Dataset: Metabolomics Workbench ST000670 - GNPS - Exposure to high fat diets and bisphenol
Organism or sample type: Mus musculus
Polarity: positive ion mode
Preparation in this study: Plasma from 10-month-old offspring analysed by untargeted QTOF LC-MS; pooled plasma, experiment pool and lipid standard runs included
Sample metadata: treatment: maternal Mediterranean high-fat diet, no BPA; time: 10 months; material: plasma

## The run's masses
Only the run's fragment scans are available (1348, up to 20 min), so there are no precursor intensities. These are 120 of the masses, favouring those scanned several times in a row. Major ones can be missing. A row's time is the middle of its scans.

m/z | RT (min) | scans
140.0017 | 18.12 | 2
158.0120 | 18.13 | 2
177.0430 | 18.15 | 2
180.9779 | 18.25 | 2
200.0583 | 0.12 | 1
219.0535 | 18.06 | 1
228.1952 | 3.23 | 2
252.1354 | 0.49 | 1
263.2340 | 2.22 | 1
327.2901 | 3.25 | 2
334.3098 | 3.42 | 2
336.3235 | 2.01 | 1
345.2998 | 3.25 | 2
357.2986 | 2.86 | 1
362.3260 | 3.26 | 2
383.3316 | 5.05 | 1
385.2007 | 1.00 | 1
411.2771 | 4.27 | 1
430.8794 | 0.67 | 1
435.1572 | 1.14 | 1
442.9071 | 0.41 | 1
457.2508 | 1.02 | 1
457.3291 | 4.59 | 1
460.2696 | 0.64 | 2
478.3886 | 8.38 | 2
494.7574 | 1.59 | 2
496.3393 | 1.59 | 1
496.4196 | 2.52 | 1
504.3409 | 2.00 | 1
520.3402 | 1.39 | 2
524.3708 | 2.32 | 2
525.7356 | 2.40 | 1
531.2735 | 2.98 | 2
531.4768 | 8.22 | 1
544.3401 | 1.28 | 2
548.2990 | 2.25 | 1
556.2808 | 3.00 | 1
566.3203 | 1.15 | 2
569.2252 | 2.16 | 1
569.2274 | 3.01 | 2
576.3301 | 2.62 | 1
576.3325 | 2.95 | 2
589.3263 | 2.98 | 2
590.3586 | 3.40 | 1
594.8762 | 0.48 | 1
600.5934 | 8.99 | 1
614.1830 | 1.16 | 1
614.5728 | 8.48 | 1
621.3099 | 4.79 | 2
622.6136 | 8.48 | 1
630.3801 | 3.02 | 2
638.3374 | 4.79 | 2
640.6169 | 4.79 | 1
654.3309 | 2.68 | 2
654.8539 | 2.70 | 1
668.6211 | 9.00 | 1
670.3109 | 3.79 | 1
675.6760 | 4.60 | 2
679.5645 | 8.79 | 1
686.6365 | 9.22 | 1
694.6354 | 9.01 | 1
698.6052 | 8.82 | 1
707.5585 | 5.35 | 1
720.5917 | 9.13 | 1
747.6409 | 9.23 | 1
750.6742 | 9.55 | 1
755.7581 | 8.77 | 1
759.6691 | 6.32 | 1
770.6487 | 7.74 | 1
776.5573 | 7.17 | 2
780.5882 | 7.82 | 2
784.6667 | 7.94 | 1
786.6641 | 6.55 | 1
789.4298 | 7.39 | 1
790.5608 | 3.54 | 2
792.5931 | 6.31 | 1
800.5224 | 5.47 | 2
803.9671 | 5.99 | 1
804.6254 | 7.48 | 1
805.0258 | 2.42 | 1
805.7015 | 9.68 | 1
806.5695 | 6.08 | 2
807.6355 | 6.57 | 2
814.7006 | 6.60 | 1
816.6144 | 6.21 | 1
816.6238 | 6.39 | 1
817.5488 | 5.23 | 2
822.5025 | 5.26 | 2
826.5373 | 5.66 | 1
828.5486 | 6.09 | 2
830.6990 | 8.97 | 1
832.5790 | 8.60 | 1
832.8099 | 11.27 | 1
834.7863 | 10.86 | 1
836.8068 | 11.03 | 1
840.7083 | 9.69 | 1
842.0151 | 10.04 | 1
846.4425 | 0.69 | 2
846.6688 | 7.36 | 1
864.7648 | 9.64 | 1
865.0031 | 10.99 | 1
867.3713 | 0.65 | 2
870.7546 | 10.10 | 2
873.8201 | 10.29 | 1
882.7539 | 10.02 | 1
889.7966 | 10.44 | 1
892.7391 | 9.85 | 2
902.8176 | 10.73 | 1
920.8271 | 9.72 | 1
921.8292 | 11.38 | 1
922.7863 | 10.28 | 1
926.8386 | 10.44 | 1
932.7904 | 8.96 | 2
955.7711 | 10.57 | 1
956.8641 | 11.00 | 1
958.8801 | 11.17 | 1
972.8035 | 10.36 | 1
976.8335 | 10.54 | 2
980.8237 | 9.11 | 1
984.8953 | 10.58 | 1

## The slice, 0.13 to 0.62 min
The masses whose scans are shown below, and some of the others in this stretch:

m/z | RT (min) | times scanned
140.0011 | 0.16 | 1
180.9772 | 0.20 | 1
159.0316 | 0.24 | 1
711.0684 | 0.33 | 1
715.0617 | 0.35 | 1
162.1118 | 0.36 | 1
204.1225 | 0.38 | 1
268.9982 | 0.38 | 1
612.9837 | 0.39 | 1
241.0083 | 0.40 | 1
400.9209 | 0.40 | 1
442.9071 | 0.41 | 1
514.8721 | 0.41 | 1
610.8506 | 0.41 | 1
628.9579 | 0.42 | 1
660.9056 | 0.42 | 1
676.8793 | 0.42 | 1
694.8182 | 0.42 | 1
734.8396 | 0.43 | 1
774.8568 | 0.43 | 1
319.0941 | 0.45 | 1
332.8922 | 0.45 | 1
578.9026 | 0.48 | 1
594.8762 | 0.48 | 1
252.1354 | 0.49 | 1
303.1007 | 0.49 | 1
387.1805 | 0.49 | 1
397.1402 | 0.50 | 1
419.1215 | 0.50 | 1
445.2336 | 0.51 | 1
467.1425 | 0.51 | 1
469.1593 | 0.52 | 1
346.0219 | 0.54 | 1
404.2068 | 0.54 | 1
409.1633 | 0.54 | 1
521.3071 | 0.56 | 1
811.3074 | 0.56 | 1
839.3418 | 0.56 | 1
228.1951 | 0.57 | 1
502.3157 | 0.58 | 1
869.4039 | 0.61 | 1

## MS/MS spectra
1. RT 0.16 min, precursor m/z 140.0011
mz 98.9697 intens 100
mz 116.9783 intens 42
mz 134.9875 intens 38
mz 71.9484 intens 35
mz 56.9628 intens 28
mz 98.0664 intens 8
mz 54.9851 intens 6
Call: Reads as inorganic or metal-containing ion.

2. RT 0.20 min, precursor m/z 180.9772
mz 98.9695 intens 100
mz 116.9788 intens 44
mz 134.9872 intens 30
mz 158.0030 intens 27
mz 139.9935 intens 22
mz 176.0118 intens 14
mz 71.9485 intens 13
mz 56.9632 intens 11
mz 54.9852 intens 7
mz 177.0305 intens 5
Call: Reads as inorganic or metal-containing ion.

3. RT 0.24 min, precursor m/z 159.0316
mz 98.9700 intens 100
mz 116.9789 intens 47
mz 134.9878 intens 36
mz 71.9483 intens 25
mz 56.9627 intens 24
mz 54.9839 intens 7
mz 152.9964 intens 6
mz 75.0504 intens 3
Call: Reads as inorganic or metal-containing ion.

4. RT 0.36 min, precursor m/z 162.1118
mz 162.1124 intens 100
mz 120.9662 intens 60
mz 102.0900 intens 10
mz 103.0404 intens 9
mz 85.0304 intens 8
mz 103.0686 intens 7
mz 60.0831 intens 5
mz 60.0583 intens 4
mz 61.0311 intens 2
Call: Composition C7H16NO3+; not identified further. This scan alone may not settle the call.

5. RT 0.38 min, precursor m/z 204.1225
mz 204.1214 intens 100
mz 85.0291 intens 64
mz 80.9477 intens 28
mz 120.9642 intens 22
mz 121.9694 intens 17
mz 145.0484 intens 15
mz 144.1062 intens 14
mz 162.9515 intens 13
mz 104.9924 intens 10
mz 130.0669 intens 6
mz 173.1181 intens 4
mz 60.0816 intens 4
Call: Composition C9H18NO4+; not identified further.

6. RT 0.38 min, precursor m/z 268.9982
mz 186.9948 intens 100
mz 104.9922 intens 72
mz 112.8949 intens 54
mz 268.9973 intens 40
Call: Likely salt cluster ion: C6H9O6Na4+.

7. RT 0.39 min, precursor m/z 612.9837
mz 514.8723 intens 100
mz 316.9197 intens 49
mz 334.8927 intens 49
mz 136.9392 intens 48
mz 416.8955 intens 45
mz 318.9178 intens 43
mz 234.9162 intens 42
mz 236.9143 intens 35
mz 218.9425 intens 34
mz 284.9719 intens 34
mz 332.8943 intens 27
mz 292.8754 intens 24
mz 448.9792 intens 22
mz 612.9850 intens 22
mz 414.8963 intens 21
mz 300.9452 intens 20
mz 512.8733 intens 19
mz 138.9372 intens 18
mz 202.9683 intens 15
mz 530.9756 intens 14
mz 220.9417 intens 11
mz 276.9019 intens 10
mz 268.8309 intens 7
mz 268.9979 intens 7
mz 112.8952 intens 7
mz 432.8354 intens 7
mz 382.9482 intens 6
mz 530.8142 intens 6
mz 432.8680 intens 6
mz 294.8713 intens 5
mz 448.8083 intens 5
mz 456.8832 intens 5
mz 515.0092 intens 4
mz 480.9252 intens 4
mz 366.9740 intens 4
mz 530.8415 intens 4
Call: Reads as inorganic or metal-containing ion.

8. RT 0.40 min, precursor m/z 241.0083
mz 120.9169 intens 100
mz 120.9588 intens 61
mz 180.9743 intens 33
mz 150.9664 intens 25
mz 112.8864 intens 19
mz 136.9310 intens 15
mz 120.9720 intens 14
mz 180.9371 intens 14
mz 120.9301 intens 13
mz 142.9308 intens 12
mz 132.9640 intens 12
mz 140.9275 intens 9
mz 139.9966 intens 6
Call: Reads as inorganic or metal-containing ion.

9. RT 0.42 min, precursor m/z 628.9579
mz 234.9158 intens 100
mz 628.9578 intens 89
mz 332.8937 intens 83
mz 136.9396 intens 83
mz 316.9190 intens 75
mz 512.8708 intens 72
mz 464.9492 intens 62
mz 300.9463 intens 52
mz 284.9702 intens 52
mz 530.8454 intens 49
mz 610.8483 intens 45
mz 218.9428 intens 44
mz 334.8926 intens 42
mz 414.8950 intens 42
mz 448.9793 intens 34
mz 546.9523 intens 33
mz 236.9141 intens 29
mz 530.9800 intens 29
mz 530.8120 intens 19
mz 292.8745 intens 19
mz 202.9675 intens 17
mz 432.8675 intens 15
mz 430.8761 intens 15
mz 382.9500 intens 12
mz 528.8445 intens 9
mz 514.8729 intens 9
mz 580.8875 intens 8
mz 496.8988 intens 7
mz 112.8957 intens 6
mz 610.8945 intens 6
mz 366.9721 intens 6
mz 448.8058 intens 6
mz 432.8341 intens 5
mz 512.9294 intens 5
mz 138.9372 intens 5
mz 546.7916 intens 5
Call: Reads as inorganic or metal-containing ion.

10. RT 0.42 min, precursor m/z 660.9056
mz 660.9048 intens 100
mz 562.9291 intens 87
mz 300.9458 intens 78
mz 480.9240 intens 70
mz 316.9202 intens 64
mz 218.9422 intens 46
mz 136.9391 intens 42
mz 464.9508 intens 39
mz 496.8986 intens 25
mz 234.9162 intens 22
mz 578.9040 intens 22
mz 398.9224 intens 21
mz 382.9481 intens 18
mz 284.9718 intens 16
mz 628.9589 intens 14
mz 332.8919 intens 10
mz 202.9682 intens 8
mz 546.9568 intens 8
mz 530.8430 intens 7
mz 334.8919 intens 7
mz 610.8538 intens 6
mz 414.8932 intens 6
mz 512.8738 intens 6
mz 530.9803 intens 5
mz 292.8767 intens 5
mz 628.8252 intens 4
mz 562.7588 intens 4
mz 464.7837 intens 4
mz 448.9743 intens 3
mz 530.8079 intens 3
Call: Reads as inorganic or metal-containing ion.

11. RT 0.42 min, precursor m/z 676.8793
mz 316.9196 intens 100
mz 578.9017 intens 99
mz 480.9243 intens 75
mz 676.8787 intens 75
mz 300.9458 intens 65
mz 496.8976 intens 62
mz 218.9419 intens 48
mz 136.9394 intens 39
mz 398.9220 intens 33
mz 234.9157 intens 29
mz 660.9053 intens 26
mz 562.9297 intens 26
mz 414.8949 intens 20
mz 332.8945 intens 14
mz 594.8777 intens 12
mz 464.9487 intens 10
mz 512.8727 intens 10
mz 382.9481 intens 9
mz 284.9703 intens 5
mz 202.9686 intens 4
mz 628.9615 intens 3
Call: Reads as inorganic or metal-containing ion.

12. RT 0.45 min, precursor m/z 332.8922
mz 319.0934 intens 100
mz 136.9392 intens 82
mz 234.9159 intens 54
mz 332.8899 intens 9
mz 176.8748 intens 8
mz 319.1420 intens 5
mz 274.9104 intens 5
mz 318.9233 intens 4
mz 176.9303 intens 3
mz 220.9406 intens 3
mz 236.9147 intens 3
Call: Reads as inorganic or metal-containing ion.

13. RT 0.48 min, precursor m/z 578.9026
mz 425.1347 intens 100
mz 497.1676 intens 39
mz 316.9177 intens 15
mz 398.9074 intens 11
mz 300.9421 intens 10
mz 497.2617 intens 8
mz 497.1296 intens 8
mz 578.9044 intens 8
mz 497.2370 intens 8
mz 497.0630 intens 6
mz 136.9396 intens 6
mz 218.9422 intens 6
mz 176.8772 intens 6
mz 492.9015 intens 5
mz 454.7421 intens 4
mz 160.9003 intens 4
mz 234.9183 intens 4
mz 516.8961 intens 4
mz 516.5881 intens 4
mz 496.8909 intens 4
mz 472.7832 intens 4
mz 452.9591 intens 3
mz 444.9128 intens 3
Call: Reads as inorganic or metal-containing ion. This scan alone may not settle the call.

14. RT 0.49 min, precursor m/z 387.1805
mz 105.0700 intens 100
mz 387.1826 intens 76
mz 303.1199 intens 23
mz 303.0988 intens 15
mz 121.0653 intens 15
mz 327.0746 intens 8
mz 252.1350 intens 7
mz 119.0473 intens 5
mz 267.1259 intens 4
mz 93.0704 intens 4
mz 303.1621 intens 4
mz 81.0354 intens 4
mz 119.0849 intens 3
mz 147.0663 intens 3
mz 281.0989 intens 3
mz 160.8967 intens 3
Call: C22H27O6+; most likely C22H26O6 as [M+H]+. No structure assigned. This scan alone may not settle the call.
Candidates for C22H26O6 [M+H]+, with the chance of each: Cc1ccc(C2OC3COC(c4ccc(C)cc4)OC3C(C(O)CO)O2)cc1 0.27; Cc1ccc(COC2OC3COC(c4ccc(C)cc4)OC3C(O)C2O)cc1 0.08; Cc1ccccc1C1OC2COC(c3ccccc3C)OC2C(C(O)CO)O1 0.04; Cc1ccc(C2OCC(C(O)C(O)C3COC(c4ccc(C)cc4)O3)O2)cc1 0.03; Cc1ccc(C2OCC(C3OC(c4ccc(C)cc4)OC3C(O)CO)O2)cc1 0.03; other 0.55
Annotated peaks: 387.1826 = C22H27O6+ precursor; 121.0653 = C8H9O+; 105.0700 = C8H9+

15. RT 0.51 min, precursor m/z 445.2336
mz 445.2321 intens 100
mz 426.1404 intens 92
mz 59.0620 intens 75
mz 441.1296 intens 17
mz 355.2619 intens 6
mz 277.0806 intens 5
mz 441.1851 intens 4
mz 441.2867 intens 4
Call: Composition C24H33N2O6+; not identified further. This ion alone may not settle the call. Some main peaks are unassigned, so the spectrum may be mixed.

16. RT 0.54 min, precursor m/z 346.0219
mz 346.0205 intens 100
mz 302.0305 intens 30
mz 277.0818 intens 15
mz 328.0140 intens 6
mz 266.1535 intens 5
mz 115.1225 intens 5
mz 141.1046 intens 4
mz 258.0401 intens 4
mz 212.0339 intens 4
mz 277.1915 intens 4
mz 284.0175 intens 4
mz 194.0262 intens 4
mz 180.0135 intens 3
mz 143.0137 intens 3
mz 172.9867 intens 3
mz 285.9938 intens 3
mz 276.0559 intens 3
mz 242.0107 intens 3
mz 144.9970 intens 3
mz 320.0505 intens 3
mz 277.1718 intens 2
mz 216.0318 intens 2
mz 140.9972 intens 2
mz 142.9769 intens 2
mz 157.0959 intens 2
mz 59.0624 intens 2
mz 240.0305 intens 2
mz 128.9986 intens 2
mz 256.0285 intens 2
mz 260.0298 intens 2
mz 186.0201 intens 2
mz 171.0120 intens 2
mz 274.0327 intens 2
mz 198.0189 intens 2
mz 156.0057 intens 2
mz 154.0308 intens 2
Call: Mass differences fit CO2 to 302.0305. By mass alone: 115.1225 C6H15N2+.

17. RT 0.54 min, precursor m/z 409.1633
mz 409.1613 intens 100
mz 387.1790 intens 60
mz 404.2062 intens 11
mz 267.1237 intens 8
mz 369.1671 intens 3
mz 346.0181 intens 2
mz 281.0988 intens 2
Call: Comes out with scan 14, and together they fit one molecule, C22H26O6, as [M+H]+ there and [M+Na]+ here. So this ion is probably C22H26NaO6+.

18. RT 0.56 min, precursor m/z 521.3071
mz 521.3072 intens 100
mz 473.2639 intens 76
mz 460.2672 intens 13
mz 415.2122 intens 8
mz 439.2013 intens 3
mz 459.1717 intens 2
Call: Tentative composition C24H50KO9+. This ion alone may not settle the call.

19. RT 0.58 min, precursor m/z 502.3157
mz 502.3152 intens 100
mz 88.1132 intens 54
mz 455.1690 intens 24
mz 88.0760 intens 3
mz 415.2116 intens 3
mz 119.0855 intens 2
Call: By mass alone: 88.1132 C5H14N+, 88.0760 C4H10NO+.

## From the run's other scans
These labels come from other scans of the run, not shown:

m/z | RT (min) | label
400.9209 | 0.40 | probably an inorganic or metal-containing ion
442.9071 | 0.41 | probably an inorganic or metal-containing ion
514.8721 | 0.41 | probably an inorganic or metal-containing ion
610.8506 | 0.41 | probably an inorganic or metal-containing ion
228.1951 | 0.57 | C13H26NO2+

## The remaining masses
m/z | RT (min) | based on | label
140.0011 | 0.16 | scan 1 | probably an inorganic or metal-containing ion
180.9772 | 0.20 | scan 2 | probably an inorganic or metal-containing ion
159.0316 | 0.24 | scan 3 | probably an inorganic or metal-containing ion
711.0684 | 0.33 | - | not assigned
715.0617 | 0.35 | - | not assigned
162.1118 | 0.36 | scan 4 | probably C7H16NO3+
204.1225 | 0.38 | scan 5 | probably C9H18NO4+
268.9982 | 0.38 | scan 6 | probably a salt cluster ion
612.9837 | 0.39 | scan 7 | probably an inorganic or metal-containing ion
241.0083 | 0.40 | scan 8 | probably an inorganic or metal-containing ion
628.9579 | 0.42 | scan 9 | probably an inorganic or metal-containing ion
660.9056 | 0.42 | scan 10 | probably an inorganic or metal-containing ion
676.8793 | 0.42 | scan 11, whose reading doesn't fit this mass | not assigned
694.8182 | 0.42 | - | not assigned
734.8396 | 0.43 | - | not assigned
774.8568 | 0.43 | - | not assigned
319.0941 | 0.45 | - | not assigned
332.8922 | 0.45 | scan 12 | probably an inorganic or metal-containing ion
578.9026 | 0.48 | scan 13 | probably an inorganic or metal-containing ion
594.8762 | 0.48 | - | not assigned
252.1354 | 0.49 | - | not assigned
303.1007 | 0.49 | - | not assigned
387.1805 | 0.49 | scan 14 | probably C22H26O6 [M+H]+
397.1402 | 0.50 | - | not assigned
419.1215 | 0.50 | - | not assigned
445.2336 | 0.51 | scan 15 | probably C24H33N2O6+ (the spectrum may be mixed)
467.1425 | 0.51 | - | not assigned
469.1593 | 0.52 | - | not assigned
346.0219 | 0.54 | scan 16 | not assigned
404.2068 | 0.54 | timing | probably [M+NH4]+ of the molecule that gives 387.1805 (C22H26O6)
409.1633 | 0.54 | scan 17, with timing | probably [M+Na]+ of the molecule that gives 387.1805 (C22H26O6)
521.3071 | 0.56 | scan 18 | tentatively C24H50KO9+
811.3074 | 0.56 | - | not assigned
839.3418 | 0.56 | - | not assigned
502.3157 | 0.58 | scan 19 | not assigned
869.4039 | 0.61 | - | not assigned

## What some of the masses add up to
- At 0.49 min, 3 masses probably come from one molecule, C22H26O6: 387.1805 [M+H]+, 409.1633 [M+Na]+ and 404.2068 [M+NH4]+.